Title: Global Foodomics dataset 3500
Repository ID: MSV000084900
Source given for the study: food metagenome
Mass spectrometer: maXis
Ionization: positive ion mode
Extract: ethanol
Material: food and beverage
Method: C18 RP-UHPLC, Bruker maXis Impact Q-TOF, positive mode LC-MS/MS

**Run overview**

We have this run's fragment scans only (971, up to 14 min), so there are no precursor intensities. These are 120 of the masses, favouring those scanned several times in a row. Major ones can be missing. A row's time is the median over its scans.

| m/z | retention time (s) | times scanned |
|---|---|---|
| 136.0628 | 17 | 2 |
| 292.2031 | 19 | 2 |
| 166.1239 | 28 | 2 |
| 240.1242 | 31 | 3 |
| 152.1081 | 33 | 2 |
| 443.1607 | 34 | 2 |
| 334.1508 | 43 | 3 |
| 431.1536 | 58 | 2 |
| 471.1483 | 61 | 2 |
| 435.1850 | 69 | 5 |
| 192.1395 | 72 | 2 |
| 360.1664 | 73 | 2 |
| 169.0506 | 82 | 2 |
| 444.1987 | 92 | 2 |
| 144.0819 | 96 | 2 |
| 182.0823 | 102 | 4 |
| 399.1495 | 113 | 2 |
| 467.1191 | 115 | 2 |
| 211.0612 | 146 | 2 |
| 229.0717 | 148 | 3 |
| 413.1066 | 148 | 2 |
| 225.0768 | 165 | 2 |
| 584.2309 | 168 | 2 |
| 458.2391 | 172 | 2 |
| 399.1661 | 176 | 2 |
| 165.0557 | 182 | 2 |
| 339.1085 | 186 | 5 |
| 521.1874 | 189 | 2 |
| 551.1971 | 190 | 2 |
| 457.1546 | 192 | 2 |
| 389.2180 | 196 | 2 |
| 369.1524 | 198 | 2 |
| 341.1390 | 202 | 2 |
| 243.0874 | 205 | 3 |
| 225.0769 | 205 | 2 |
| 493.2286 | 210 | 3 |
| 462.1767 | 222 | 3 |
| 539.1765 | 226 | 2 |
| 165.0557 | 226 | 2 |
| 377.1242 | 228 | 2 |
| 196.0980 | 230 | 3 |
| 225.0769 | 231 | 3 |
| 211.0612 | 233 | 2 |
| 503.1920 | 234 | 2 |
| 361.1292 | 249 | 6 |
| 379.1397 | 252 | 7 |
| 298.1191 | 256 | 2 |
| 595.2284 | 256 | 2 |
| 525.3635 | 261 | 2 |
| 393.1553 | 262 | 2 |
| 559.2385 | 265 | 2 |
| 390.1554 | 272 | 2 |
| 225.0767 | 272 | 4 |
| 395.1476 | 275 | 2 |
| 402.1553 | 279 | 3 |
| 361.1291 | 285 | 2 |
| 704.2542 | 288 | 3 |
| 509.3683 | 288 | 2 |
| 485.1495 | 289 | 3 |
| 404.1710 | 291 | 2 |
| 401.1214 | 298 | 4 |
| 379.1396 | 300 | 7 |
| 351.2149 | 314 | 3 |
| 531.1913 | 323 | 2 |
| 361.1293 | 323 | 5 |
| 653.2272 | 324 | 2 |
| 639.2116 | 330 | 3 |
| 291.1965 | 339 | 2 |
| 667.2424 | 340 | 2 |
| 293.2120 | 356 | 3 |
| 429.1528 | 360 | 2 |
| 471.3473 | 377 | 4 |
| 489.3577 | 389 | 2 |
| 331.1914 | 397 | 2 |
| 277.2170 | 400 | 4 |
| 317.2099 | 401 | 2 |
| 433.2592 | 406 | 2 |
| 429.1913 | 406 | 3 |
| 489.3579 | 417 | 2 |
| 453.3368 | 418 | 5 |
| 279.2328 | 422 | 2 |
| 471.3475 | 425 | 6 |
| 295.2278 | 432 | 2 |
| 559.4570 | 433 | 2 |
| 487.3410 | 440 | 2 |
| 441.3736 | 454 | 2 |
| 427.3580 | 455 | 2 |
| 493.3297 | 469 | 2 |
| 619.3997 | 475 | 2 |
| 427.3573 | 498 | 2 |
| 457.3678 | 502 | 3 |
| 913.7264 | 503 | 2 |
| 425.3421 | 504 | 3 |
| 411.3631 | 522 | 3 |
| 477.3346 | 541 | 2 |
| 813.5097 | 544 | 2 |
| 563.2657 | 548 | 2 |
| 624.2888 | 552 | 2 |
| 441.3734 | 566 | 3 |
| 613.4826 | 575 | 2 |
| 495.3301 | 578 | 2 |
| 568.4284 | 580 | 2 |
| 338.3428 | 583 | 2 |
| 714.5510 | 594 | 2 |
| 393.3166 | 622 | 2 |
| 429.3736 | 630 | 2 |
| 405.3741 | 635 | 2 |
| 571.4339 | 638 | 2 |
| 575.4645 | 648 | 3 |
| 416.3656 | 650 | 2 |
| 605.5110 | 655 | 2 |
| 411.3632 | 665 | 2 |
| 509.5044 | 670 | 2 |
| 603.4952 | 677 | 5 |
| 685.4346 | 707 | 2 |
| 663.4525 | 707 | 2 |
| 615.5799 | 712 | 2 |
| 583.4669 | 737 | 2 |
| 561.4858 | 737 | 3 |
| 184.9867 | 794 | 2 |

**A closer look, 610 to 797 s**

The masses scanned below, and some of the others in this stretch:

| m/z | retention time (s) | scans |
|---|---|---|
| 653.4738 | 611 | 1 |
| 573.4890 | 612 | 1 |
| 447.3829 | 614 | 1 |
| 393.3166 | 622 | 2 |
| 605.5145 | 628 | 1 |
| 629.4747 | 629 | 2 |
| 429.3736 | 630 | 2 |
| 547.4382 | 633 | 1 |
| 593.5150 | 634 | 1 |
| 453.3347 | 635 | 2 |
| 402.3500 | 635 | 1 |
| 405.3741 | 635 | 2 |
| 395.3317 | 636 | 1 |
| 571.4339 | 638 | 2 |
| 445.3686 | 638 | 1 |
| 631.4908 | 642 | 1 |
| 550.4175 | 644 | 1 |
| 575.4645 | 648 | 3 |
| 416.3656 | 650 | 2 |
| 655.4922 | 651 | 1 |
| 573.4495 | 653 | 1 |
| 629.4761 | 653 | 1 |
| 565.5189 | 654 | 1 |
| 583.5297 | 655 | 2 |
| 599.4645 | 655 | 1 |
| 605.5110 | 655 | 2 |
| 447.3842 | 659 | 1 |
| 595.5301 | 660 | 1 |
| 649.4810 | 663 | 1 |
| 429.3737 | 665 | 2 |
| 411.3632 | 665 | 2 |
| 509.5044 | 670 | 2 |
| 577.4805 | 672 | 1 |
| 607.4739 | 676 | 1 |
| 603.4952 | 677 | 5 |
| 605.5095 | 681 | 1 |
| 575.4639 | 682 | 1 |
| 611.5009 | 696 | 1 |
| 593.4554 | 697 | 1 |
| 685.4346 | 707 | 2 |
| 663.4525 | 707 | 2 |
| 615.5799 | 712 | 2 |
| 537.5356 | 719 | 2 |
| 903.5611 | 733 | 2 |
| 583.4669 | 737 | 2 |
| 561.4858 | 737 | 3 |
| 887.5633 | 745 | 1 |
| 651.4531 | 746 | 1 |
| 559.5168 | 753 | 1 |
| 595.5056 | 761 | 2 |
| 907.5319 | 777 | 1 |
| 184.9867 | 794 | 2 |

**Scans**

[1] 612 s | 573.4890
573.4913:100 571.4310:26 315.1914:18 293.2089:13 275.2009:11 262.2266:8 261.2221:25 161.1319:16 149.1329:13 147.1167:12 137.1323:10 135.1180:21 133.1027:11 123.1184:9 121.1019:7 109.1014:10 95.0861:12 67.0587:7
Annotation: Best ion formula, uncertain: C37H65O4+.

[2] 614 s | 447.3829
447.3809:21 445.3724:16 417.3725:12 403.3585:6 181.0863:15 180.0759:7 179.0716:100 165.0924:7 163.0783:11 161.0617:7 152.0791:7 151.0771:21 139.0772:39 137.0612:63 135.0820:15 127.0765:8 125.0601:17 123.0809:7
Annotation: Best ion formula, uncertain: C29H51O3+. (p = 0.68).
Peak formulas, by exact mass: 123.0809 = C8H11O+ | 125.0601 = C7H9O2+ | 127.0765 = C7H11O2+ | 135.0820 = C9H11O+ | 137.0612 = C8H9O2+ | 139.0772 = C8H11O2+ | 151.0771 = C9H11O2+ | 161.0617 = C10H9O2+ | 165.0924 = C10H13O2+ | 179.0716 = C10H11O3+ | 181.0863 = C10H13O3+ | 403.3585 = C27H47O2+ (loss of C2H4O) | 447.3809 = C29H51O3+ precursor

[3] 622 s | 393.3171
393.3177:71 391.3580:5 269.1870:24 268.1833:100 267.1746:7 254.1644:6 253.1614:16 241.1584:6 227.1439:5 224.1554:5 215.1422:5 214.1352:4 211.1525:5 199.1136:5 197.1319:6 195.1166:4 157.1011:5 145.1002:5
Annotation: Candidate ion formulas, none certain: C28H41O+ 0.46. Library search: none.

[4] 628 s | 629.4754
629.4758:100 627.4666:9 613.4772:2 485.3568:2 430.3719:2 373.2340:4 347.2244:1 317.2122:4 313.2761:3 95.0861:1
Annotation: Best ion formula, uncertain: C37H66NaO6+.

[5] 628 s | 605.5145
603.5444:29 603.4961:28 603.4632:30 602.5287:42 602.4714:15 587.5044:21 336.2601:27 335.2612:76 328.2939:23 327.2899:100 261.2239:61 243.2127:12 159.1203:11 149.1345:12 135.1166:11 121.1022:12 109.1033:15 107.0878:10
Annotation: Mass differences fit H2O to 587.5044. Candidate ion formulas, none certain: C38H69O5+ 0.76. The first would be C38H68O5 as [M+H]+. Under C38H69O5+: assigned ions: 587.5044 C38H67O4+, 335.2612 C21H35O3+, 327.2899 C20H39O3+, 261.2239 C18H29O+, 243.2127 C18H27+, 121.1022 C9H13+. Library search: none.

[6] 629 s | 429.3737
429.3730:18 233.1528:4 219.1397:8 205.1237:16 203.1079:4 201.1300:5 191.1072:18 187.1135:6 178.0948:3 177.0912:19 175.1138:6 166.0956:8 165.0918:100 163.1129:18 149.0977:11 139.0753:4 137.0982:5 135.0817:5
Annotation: C29H49O2+; most likely C29H48O2 as [M+H]+. No structure assigned. (p = 0.73). Likely class: Prenol lipids.
Peak formulas, by exact mass: 135.0817 = C9H11O+ | 149.0977 = C10H13O+ | 163.1129 = C11H15O+ | 165.0918 = C10H13O2+ | 175.1138 = C12H15O+ | 177.0912 = C11H13O2+ | 187.1135 = C13H15O+ | 191.1072 = C12H15O2+ | 205.1237 = C13H17O2+ | 219.1397 = C14H19O2+ | 429.3730 = C29H49O2+ precursor

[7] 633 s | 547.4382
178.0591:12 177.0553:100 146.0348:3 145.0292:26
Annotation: The ion is C34H59O5+. (p = 1.00). Likely class: Cinnamic acids and derivatives.
Peak formulas, by exact mass: 145.0292 = C9H5O2+ | 177.0553 = C10H9O3+

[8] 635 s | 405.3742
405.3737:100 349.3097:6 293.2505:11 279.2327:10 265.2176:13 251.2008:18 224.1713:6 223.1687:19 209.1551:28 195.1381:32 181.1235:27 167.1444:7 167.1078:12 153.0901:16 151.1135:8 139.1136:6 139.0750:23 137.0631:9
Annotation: Best ion formula, uncertain: C27H49O2+. A better scan would help confirm this.

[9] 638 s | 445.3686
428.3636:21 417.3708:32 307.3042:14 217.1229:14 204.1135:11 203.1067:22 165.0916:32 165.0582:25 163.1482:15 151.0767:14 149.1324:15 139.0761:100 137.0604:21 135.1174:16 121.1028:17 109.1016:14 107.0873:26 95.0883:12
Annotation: The ion is C29H49O3+. A better scan would help confirm this. (p = 0.97).
Peak formulas, by exact mass: 109.1016 = C8H13+ | 121.1028 = C9H13+ | 135.1174 = C10H15+ | 137.0604 = C8H9O2+ | 139.0761 = C8H11O2+ | 151.0767 = C9H11O2+ | 165.0916 = C10H13O2+ | 217.1229 = C14H17O2+

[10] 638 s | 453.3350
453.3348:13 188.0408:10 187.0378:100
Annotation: Best ion formula, uncertain: C28H46NaO3+. (p = 0.58).
Peak formulas, by exact mass: 187.0378 = C9H8NaO3+ | 453.3348 = C28H46NaO3+ precursor
Ranked candidates for C28H46O3 [M+Na]+: Cc1c(O)cc2c(c1C=O)OC(C)(CCCC(C)CCCC(C)CCCC(C)C)CC2, p=0.11 | Cc1cc(O)c(C=O)c2c1OC(C)(CCCC(C)CCCC(C)CCCC(C)C)CC2, p=0.10 | CC(=O)c1c(O)ccc2c1OC(C)(CCCC(C)CCCC(C)CCCC(C)C)CC2, p=0.06 | CC(=O)c1cc2c(cc1O)OC(C)(CCCC(C)CCCC(C)CCCC(C)C)CC2, p=0.04 | something else, p=0.69

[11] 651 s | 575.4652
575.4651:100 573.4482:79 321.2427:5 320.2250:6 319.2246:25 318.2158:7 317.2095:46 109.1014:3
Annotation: Candidate ion formulas, none certain: C31H63N2O7+ 0.23. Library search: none.

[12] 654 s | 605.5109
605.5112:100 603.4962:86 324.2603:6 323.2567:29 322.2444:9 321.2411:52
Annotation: Candidate ion formulas, none certain: C35H74O3PS+ 0.09. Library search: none.

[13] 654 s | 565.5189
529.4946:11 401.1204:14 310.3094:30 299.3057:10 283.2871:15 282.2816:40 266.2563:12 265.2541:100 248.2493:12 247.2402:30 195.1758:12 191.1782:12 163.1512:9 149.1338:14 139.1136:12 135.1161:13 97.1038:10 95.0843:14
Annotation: Best ion formula, uncertain: C36H69O4+. This ion alone may not settle the call.

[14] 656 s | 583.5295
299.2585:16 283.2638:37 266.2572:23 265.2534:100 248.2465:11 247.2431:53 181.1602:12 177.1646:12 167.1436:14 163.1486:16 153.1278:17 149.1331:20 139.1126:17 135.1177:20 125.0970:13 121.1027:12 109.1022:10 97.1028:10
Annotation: C36H71O5+; most likely C36H70O5 as [M+H]+. No structure assigned. (p = 0.94). Likely class: Fatty Acyls.
Peak formulas, by exact mass: 97.1028 = C7H13+ | 109.1022 = C8H13+ | 121.1027 = C9H13+ | 125.0970 = C8H13O+ | 135.1177 = C10H15+ | 139.1126 = C9H15O+ | 149.1331 = C11H17+ | 153.1278 = C10H17O+ | 163.1486 = C12H19+ | 167.1436 = C11H19O+ | 177.1646 = C13H21+ | 181.1602 = C12H21O+ | 247.2431 = C18H31+ | 265.2534 = C18H33O+ | 283.2638 = C18H35O2+ | 299.2585 = C18H35O3+
Ranked candidates for C36H70O5 [M+H]+: 12-(12-hydroxyoctadecanoyloxy)octadecanoic acid, CCCCCCC(O)CCCCCCCCCCC(=O)OC(CCCCCC)CCCCCCCCCCC(=O)O, p=0.13 | 12-(7-hydroxyoctadecanoyloxy)octadecanoic acid, CCCCCCCCCCCC(O)CCCCCC(=O)OC(CCCCCC)CCCCCCCCCCC(=O)O, p=0.06 | something else, p=0.81

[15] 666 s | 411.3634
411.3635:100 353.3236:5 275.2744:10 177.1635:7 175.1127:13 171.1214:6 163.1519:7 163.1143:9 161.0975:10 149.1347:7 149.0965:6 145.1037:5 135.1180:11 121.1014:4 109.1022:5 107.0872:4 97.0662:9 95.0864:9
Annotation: The ion is C29H47O+. (p = 1.00). Likely class: Steroids and steroid derivatives.
Peak formulas, by exact mass: 95.0864 = C7H11+ | 97.0662 = C6H9O+ | 109.1022 = C8H13+ | 121.1014 = C9H13+ | 135.1180 = C10H15+ | 149.0965 = C10H13O+ | 161.0975 = C11H13O+ | 175.1127 = C12H15O+ | 275.2744 = C20H35+ | 353.3236 = C26H41+ (loss of C3H6O) | 411.3635 = C29H47O+ precursor
Ranked candidates for C29H46O [M+H]+: Stigmasta-4,6-dien-3-one, CCC(CCC(C)C1CCC2C3C=CC4=CC(=O)CCC4(C)C3CCC12C)C(C)C, p=0.36 | Stigmasta-3,5-dien-7-one, CCC(CCC(C)C1CCC2C3C(=O)C=C4C=CCCC4(C)C3CCC12C)C(C)C, p=0.06 | something else, p=0.58

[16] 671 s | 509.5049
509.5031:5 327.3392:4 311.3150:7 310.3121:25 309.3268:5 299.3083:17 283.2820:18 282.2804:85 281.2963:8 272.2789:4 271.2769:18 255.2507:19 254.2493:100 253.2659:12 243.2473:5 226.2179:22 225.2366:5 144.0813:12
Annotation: Tentatively N-[2-(tetradecanoylamino)ethyl]hexadecanamide, CCCCCCCCCCCCCCCC(=O)NCCNC(=O)CCCCCCCCCCCCC or a related isomer (C32H64N2O2, [M+H]+). (p = 0.50). Likely class: Fatty Acyls.
Peak formulas, by exact mass: 226.2179 = C14H28NO+ | 253.2659 = C16H33N2+ | 254.2493 = C16H32NO+ | 271.2769 = C16H35N2O+ | 281.2963 = C18H37N2+ | 282.2804 = C18H36NO+ | 299.3083 = C18H39N2O+ | 309.3268 = C20H41N2+ | 310.3121 = C20H40NO+ | 327.3392 = C20H43N2O+ | 509.5031 = C32H65N2O2+ precursor

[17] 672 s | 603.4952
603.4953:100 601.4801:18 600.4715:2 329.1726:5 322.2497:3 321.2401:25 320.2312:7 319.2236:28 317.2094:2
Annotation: Candidate ion formulas, none certain: C33H67N2O7+ 0.27. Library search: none.

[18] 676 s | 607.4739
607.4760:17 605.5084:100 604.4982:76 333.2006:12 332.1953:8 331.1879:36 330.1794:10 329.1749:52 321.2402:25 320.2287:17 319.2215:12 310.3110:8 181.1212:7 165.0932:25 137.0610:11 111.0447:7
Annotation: Best ion formula, uncertain: C38H64NaO4+. A better scan would help confirm this.

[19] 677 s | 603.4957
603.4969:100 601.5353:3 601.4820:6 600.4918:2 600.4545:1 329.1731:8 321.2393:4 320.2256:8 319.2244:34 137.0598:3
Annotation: Candidate ion formulas, none certain: C33H67N2O7+ 0.34. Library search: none.

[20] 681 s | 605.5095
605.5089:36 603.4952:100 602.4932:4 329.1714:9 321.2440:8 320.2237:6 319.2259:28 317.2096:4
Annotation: Candidate ion formulas, none certain: C33H69N2O7+ 0.16. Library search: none.

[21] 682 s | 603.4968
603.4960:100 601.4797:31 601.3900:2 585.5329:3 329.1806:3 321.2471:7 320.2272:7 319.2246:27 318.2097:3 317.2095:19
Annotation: Candidate ion formulas, none certain: C33H67N2O7+ 0.16. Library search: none.

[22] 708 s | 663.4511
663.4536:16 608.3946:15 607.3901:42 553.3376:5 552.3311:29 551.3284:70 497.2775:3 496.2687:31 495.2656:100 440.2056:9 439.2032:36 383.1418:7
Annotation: Best ion formula, uncertain: C42H64O4P+. A better scan would help confirm this.

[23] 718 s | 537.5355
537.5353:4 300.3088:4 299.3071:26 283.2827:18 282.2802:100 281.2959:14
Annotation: Tentatively N-[2-(hexadecanoylamino)ethyl]hexadecanamide, CCCCCCCCCCCCCCCC(=O)NCCNC(=O)CCCCCCCCCCCCCCC or a related isomer (C34H68N2O2, [M+H]+). (p = 0.68). Likely class: Fatty Acyls.
Peak formulas, by exact mass: 281.2959 = C18H37N2+ | 282.2802 = C18H36NO+ | 299.3071 = C18H39N2O+ | 537.5353 = C34H69N2O2+ precursor

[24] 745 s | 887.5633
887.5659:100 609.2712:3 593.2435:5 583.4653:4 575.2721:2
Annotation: Best ion formula, uncertain: C55H73N4O6+. What was isolated is the M+2 isotope of that ion. (p = 0.71)

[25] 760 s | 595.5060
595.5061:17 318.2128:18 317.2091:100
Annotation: Best ion formula, uncertain: C38H68NaO3+. This ion alone may not settle the call. (p = 0.79).
Peak formulas, by exact mass: 317.2091 = C18H30NaO3+ | 595.5061 = C38H68NaO3+ precursor

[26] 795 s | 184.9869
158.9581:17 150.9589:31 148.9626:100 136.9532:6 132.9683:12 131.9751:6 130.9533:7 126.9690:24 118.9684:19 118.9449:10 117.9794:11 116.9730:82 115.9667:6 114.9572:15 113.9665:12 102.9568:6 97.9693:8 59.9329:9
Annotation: Likely inorganic or metal-containing ion. (p = 0.80)

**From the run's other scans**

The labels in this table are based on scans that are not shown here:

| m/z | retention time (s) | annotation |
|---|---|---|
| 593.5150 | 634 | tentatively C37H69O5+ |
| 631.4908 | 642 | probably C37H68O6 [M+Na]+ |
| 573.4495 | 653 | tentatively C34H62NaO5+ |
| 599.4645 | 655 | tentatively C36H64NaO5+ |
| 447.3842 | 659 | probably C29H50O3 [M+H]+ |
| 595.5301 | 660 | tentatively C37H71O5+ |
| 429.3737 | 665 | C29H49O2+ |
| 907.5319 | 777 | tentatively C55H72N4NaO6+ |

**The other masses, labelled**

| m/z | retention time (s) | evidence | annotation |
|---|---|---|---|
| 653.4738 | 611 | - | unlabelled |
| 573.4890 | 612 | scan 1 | tentatively C37H65O4+ |
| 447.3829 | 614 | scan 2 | tentatively C29H51O3+ |
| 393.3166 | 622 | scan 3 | unlabelled |
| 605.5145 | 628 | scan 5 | unlabelled |
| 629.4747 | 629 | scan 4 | tentatively C37H66NaO6+ |
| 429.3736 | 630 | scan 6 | probably C29H48O2 [M+H]+ |
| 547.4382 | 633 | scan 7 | C34H59O5+ |
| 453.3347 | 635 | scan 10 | tentatively C28H46NaO3+ |
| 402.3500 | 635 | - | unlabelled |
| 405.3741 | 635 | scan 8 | tentatively C27H49O2+ |
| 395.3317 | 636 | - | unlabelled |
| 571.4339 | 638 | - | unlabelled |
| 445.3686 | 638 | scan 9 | probably C29H49O3+ |
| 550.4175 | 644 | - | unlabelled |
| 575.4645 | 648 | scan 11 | unlabelled |
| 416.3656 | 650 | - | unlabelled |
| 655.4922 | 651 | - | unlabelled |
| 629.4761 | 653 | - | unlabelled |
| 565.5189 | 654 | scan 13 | tentatively C36H69O4+ |
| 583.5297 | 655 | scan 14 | probably C36H70O5 [M+H]+ |
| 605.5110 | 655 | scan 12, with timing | probably [M+Na]+ of the molecule that gives 583.5297 (C36H70O5) |
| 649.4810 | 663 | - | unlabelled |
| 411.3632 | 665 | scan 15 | C29H47O+ |
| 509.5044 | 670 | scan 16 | tentatively N-[2-(tetradecanoylamino)ethyl]hexadecanamide or an isomer, C32H64N2O2 [M+H]+, usually a lab contaminant |
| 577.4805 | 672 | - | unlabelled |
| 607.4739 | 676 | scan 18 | tentatively C38H64NaO4+ |
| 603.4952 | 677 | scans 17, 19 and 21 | unlabelled |
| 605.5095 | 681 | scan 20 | unlabelled |
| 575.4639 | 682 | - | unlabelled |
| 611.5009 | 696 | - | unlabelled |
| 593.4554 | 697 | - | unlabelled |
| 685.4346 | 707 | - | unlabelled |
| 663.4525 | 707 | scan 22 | tentatively C42H64O4P+ |
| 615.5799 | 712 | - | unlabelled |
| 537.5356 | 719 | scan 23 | tentatively N-[2-(hexadecanoylamino)ethyl]hexadecanamide or an isomer, C34H68N2O2 [M+H]+, usually a lab contaminant |
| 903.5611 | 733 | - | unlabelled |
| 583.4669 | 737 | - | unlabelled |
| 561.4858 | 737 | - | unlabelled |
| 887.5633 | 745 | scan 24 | perhaps an isotope peak of C55H73N4O6+ |
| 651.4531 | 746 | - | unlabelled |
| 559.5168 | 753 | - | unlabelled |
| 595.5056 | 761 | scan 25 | tentatively C38H68NaO3+ |
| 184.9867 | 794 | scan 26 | probably an inorganic or metal-containing ion |

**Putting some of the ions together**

- At 655 s, 2 masses probably come from one molecule, C36H70O5: 583.5297 [M+H]+ and 605.5110 [M+Na]+.